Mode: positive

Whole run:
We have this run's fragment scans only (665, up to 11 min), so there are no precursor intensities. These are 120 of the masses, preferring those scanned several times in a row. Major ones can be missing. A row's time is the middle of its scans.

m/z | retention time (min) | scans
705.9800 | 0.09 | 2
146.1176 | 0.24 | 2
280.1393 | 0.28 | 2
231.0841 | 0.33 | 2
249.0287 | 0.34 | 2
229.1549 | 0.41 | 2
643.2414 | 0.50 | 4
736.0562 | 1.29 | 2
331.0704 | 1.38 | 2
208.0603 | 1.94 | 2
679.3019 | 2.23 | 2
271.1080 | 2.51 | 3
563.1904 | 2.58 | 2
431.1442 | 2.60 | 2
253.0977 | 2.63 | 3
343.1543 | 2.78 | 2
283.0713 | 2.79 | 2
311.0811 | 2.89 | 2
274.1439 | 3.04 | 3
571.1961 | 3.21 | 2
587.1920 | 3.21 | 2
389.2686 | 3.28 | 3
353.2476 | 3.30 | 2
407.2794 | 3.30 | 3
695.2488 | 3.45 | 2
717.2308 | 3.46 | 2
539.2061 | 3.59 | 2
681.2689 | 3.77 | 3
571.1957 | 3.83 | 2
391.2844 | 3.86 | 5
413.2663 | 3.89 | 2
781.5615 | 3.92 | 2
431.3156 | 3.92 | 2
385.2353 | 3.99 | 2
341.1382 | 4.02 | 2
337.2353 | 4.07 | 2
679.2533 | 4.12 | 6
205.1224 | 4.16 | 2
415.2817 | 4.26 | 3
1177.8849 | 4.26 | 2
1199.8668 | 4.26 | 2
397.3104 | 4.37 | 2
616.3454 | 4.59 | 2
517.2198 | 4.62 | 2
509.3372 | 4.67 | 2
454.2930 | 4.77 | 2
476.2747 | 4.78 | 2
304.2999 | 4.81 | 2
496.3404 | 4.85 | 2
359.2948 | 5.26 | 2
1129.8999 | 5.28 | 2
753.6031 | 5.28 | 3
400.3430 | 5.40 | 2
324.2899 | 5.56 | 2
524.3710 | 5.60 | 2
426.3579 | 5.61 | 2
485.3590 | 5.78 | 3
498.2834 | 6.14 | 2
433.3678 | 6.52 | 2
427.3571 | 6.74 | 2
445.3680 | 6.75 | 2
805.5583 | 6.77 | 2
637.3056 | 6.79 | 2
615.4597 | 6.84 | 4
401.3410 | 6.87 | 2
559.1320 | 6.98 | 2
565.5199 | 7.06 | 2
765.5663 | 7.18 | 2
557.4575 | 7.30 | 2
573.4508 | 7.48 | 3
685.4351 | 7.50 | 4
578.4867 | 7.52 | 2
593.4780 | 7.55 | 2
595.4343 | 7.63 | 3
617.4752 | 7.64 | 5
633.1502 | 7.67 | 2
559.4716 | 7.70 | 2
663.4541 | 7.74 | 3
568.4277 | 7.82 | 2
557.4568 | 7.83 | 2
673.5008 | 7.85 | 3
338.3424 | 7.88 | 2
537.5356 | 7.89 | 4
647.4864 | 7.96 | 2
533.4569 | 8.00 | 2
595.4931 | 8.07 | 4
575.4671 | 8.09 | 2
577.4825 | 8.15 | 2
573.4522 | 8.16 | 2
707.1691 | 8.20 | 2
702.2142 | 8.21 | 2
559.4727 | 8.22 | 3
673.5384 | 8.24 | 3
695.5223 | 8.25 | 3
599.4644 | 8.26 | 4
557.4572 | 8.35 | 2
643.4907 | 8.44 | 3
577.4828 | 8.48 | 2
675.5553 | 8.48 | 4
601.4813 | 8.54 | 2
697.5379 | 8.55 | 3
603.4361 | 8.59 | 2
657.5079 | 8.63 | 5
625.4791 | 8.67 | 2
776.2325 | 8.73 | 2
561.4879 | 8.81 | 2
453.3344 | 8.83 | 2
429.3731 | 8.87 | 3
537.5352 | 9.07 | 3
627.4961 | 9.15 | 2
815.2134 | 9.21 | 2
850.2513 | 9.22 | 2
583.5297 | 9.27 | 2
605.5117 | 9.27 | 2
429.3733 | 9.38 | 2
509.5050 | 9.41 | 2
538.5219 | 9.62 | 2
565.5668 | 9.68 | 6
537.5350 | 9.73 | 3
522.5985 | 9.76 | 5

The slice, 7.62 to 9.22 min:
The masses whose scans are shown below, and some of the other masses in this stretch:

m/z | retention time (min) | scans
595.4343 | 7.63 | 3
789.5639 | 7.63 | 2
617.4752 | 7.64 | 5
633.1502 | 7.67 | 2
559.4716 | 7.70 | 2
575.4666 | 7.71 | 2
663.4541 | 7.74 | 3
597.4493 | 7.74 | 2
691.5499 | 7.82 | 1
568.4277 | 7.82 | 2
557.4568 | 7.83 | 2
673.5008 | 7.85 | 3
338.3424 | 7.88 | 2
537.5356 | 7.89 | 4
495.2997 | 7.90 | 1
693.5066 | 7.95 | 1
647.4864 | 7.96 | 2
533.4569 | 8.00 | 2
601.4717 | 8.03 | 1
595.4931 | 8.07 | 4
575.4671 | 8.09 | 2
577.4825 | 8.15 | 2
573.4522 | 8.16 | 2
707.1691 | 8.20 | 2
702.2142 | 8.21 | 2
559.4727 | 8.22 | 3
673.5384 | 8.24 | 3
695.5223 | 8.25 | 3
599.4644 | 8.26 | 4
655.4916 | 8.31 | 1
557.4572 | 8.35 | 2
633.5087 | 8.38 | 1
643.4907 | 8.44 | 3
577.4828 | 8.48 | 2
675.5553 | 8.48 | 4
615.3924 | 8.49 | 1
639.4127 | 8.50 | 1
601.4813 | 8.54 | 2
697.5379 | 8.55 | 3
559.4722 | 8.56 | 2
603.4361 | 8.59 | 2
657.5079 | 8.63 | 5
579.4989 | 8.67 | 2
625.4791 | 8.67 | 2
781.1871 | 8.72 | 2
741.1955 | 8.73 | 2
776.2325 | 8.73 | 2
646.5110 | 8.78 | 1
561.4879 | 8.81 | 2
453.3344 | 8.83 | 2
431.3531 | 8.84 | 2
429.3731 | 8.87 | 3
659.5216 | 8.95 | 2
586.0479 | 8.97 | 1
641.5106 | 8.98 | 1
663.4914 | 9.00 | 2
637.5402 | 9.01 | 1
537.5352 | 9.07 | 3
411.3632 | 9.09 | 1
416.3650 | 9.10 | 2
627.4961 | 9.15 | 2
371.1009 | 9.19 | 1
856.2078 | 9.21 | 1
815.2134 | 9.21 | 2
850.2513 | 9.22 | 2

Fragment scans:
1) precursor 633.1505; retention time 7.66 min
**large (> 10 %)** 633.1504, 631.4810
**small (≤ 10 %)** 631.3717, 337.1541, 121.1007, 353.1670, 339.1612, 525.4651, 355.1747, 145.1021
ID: Likely siloxane background ion. A better scan would help confirm this.

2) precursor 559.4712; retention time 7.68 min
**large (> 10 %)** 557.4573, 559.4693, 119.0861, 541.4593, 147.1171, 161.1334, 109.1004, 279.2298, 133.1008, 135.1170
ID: Tentative composition C36H63O4+.

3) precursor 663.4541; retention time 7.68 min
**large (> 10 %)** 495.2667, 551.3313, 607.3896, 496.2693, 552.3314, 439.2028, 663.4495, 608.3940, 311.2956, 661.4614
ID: Level 2: Tris(2,4-di-tert-butylphenyl)phosphate | C42H63O4P | [M+H]+ | CC(C)(C)c1ccc(OP(=O)(Oc2ccc(C(C)(C)C)cc2C(C)(C)C)Oc2ccc(C(C)(C)C)cc2C(C)(C)C)c(C(C)(C)C)c1.
Peaks:
- m/z 439.2028 C26H32O4P+
- m/z 495.2667 C30H40O4P+ (loss of C12H24)
- m/z 607.3896 C38H56O4P+ (loss of C4H8)
- m/z 663.4495 C42H64O4P+ precursor

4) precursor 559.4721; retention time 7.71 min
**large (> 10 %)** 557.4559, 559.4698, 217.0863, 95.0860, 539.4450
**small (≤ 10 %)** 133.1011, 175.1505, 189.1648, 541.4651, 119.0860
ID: Ion formula C36H63O4+; adduct and structure open.

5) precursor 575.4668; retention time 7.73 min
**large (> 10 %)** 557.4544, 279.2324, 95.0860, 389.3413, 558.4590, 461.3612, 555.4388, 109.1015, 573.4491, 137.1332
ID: Ion formula C36H63O5+; adduct and structure open. A better scan would help confirm this.
Peaks:
- m/z 95.0860 C7H11+
- m/z 109.1015 C8H13+
- m/z 137.1332 C10H17+
- m/z 279.2324 C18H31O2+
- m/z 389.3413 C26H45O2+ (loss of C10H18O3)
- m/z 461.3612 C29H49O4+ (loss of C7H14O)

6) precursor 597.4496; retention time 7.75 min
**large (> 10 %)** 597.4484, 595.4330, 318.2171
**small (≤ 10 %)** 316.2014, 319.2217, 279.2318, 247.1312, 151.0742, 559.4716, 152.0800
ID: Tentative composition C36H62NaO5+.

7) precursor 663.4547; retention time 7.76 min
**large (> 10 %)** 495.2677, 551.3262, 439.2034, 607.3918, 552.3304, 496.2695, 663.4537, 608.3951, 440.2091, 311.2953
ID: Neutral formula C42H63O4P ([M+H]+); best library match Tris(2,4-di-tert-butylphenyl)phosphate, SMILES CC(C)(C)c1ccc(OP(=O)(Oc2ccc(C(C)(C)C)cc2C(C)(C)C)Oc2ccc(C(C)(C)C)cc2C(C)(C)C)c(C(C)(C)C)c1.
Peaks:
- m/z 439.2034 C26H32O4P+
- m/z 495.2677 C30H40O4P+ (loss of C12H24)
- m/z 607.3918 C38H56O4P+ (loss of C4H8)
- m/z 663.4537 C42H64O4P+ precursor

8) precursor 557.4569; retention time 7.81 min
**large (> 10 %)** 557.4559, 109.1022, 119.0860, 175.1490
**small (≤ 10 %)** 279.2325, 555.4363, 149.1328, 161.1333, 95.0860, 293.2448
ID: Tentative composition C36H61O4+.
Peaks:
- m/z 95.0860 C7H11+
- m/z 109.1022 C8H13+
- m/z 119.0860 C9H11+
- m/z 149.1328 C11H17+
- m/z 161.1333 C12H17+
- m/z 175.1490 C13H19+
- m/z 279.2325 C18H31O2+
- m/z 557.4559 C36H61O4+ precursor

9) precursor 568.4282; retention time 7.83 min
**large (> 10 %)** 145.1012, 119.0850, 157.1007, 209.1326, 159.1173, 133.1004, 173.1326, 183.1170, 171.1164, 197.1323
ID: Small ions: 173.1326 C13H17+, 171.1164 C13H15+, 159.1173 C12H15+, 157.1007 C12H13+, 145.1012 C11H13+, 119.0850 C9H11+.

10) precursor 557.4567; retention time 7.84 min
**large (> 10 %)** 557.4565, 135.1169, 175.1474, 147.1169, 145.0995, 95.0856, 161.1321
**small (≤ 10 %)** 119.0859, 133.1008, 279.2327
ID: Ion formula C36H61O4+; adduct and structure open.
Peaks:
- m/z 95.0856 C7H11+
- m/z 119.0859 C9H11+
- m/z 133.1008 C10H13+
- m/z 135.1169 C10H15+
- m/z 147.1169 C11H15+
- m/z 161.1321 C12H17+
- m/z 175.1474 C13H19+
- m/z 279.2327 C18H31O2+
- m/z 557.4565 C36H61O4+ precursor

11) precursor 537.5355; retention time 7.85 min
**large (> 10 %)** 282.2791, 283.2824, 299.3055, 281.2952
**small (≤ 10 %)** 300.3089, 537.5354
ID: Tentatively N-[2-(hexadecanoylamino)ethyl]hexadecanamide, CCCCCCCCCCCCCCCC(=O)NCCNC(=O)CCCCCCCCCCCCCCC or a related isomer (C34H68N2O2, [M+H]+). Class: Fatty Acyls.
Peaks:
- m/z 281.2952 C18H37N2+
- m/z 282.2791 C18H36NO+
- m/z 299.3055 C18H39N2O+
- m/z 537.5354 C34H69N2O2+ precursor

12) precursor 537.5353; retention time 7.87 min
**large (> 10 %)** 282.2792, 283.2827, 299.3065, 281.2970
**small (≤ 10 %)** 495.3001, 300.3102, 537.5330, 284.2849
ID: Tentatively N-[2-(hexadecanoylamino)ethyl]hexadecanamide, CCCCCCCCCCCCCCCC(=O)NCCNC(=O)CCCCCCCCCCCCCCC or a related isomer (C34H68N2O2, [M+H]+). Class: Fatty Acyls. A better scan would help confirm this.
Peaks:
- m/z 282.2792 C18H36NO+
- m/z 299.3065 C18H39N2O+
- m/z 537.5330 C34H69N2O2+ precursor

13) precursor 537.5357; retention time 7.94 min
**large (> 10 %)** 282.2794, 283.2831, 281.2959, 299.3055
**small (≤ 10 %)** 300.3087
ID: Tentatively N-[2-(hexadecanoylamino)ethyl]hexadecanamide, CCCCCCCCCCCCCCCC(=O)NCCNC(=O)CCCCCCCCCCCCCCC or a related isomer (C34H68N2O2, [M+H]+).
Peaks:
- m/z 281.2959 C18H37N2+
- m/z 282.2794 C18H36NO+
- m/z 299.3055 C18H39N2O+

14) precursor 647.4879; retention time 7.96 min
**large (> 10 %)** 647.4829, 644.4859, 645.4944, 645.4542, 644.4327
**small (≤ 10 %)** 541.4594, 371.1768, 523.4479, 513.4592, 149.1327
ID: Small ions: 149.1327 C11H17+.

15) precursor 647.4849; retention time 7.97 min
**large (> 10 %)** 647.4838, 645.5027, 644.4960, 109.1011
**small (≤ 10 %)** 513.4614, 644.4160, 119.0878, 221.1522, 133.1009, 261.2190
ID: Tentative composition C37H68NaO7+.

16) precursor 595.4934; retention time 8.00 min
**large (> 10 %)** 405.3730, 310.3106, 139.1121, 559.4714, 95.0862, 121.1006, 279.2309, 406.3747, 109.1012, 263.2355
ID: C36H67O6+; most likely C36H66O6 as [M+H]+. No structure assigned.
Peaks:
- m/z 95.0862 C7H11+
- m/z 109.1012 C8H13+
- m/z 121.1006 C9H13+
- m/z 139.1121 C9H15O+
- m/z 405.3730 C27H49O2+ (loss of C9H18O4)
- m/z 559.4714 C36H63O4+ (loss of 2 H2O)

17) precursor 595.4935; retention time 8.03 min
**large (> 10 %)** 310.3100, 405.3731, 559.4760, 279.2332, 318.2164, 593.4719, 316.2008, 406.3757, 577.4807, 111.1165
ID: Tentative composition C36H67O6+.

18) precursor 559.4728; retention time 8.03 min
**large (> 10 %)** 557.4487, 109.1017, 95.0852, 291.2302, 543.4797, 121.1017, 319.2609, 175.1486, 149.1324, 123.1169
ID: Tentative composition C36H63O4+.

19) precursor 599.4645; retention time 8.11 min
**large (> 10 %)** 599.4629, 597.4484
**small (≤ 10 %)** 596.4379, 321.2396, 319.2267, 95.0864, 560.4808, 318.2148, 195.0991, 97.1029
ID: Tentative composition C36H64NaO5+. This ion alone may not settle the call.

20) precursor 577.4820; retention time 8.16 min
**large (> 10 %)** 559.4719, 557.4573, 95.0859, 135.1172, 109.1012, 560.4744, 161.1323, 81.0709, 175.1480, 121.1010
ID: Comes out with scan 16, and together they fit one molecule, C36H66O6, as [M+H]+ there and [M+H-H2O]+ here. The ion is then C36H65O5+.
Peaks:
- m/z 81.0709 C6H9+
- m/z 95.0859 C7H11+
- m/z 109.1012 C8H13+
- m/z 121.1010 C9H13+
- m/z 135.1172 C10H15+
- m/z 161.1323 C12H17+
- m/z 175.1480 C13H19+
- m/z 559.4719 C36H63O4+ (loss of H2O)

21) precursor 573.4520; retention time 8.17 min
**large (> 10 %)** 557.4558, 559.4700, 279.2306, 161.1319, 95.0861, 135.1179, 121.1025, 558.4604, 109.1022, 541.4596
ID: Tentative composition C36H61O5+. This spectrum alone may not be enough to confirm it.
Peaks:
- m/z 95.0861 C7H11+
- m/z 109.1022 C8H13+
- m/z 135.1179 C10H15+
- m/z 161.1319 C12H17+

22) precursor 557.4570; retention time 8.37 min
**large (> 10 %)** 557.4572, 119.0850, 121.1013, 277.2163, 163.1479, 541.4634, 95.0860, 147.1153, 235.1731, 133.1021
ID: Ion formula C36H61O4+; adduct and structure open.
Peaks:
- m/z 95.0860 C7H11+
- m/z 119.0850 C9H11+
- m/z 121.1013 C9H13+
- m/z 133.1021 C10H13+
- m/z 163.1479 C12H19+
- m/z 277.2163 C18H29O2+
- m/z 557.4572 C36H61O4+ precursor

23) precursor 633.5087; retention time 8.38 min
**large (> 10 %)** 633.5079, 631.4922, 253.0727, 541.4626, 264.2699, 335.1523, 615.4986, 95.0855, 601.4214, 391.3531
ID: Ion formula C39H69O6+; adduct and structure open.

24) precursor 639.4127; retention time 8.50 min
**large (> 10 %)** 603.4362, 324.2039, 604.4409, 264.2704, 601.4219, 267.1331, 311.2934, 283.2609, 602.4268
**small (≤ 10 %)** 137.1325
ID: Mass differences fit HCl to 603.4362. Small ions: 137.1325 C10H17+.

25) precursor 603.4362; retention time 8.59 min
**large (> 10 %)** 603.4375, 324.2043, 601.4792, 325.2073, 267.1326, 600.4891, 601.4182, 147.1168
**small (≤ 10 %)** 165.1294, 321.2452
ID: Small ions: 147.1168 C11H15+.

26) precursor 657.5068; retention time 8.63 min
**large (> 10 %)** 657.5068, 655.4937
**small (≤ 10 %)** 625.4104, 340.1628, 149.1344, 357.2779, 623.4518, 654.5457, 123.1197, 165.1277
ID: Tentative composition C39H70NaO6+. A better scan would help confirm this.

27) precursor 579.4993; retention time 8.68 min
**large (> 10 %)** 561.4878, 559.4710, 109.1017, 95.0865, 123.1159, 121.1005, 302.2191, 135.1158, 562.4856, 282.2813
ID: Tentative composition C36H67O5+.

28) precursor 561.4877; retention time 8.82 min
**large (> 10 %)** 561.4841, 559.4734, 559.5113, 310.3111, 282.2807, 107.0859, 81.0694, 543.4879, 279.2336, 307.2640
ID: Small ions: 107.0859 C8H11+, 81.0694 C6H9+.

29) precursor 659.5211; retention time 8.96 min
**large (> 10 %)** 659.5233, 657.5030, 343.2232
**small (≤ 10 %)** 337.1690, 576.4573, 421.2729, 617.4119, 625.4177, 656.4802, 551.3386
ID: Tentative composition C39H72NaO6+. This ion alone may not settle the call.

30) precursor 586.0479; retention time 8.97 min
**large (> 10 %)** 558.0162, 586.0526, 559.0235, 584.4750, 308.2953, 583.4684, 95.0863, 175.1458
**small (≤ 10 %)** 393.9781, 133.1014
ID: Mass differences fit C2H4 to 558.0162. Small ions: 133.1014 C10H13+, 95.0863 C7H11+.

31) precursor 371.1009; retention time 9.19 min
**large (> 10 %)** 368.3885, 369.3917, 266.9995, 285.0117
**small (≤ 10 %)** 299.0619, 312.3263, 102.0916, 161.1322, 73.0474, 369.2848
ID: Small ions: 161.1322 C12H17+, 102.0916 C5H12NO+.

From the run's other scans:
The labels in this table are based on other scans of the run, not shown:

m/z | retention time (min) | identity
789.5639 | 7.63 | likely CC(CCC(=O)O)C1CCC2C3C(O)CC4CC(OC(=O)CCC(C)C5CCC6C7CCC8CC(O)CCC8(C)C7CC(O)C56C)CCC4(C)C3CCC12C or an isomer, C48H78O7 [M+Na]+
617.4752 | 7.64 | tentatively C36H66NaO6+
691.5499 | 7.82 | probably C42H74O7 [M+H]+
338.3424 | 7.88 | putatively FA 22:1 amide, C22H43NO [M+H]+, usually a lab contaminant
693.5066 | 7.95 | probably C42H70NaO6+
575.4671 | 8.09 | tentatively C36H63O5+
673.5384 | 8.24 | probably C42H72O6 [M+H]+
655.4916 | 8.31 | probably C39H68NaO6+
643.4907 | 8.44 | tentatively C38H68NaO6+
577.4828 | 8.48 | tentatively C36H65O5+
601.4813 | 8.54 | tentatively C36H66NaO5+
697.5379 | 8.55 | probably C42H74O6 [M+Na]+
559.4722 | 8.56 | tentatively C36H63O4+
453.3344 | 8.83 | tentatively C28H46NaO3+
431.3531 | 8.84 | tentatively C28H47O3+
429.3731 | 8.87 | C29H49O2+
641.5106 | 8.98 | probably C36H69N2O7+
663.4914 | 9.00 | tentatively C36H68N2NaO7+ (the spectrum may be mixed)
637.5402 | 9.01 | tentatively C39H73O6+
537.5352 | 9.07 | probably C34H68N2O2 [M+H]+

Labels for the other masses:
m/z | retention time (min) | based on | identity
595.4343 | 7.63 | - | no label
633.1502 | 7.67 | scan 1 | probably a siloxane background ion
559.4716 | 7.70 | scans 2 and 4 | tentatively C36H63O4+
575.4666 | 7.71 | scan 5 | probably C36H63O5+
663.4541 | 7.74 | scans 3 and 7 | putatively Tris(2,4-di-tert-butylphenyl)phosphate, C42H63O4P [M+H]+, usually a lab contaminant
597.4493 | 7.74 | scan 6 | tentatively C36H62NaO5+
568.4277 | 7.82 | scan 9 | no label
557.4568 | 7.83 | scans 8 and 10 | tentatively C36H61O4+
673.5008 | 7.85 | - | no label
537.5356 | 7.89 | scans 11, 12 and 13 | tentatively N-[2-(hexadecanoylamino)ethyl]hexadecanamide or an isomer, C34H68N2O2 [M+H]+, usually a lab contaminant
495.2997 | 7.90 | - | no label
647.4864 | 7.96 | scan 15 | tentatively C37H68NaO7+
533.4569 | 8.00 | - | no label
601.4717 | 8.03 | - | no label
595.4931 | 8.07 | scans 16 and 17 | probably C36H66O6 [M+H]+
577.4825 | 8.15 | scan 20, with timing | probably [M+H-H2O]+ of the molecule that gives 595.4931 (C36H66O6)
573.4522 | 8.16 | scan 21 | tentatively C36H61O5+
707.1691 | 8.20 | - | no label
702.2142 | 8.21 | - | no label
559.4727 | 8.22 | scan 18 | tentatively C36H63O4+
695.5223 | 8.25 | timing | probably [M+Na]+ of the molecule that gives 673.5384 (C42H72O6)
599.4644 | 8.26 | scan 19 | tentatively C36H64NaO5+
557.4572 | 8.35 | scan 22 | C36H61O4+
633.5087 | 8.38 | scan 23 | probably C39H69O6+
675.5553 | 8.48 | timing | probably [M+H]+ of the molecule that gives 697.5379 (C42H74O6)
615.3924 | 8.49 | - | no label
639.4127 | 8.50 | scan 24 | no label
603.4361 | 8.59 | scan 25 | no label
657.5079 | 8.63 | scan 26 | tentatively C39H70NaO6+
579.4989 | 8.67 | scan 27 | tentatively C36H67O5+
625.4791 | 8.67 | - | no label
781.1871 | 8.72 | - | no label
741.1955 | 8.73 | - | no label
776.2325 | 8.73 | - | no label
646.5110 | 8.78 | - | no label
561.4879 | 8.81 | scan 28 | no label
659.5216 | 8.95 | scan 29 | tentatively C39H72NaO6+
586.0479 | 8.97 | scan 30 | no label
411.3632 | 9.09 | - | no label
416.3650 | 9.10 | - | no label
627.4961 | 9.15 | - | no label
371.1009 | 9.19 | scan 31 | no label
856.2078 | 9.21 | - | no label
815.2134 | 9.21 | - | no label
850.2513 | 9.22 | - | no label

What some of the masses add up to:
- At 8.07 min, 2 masses probably come from one molecule, C36H66O6: 595.4931 [M+H]+ and 577.4825 [M+H-H2O]+.
- At 8.24 min, 2 masses probably come from one molecule, C42H72O6: 673.5384 [M+H]+ and 695.5223 [M+Na]+.
- At 8.55 min, 2 masses probably come from one molecule, C42H74O6: 697.5379 [M+Na]+ and 675.5553 [M+H]+.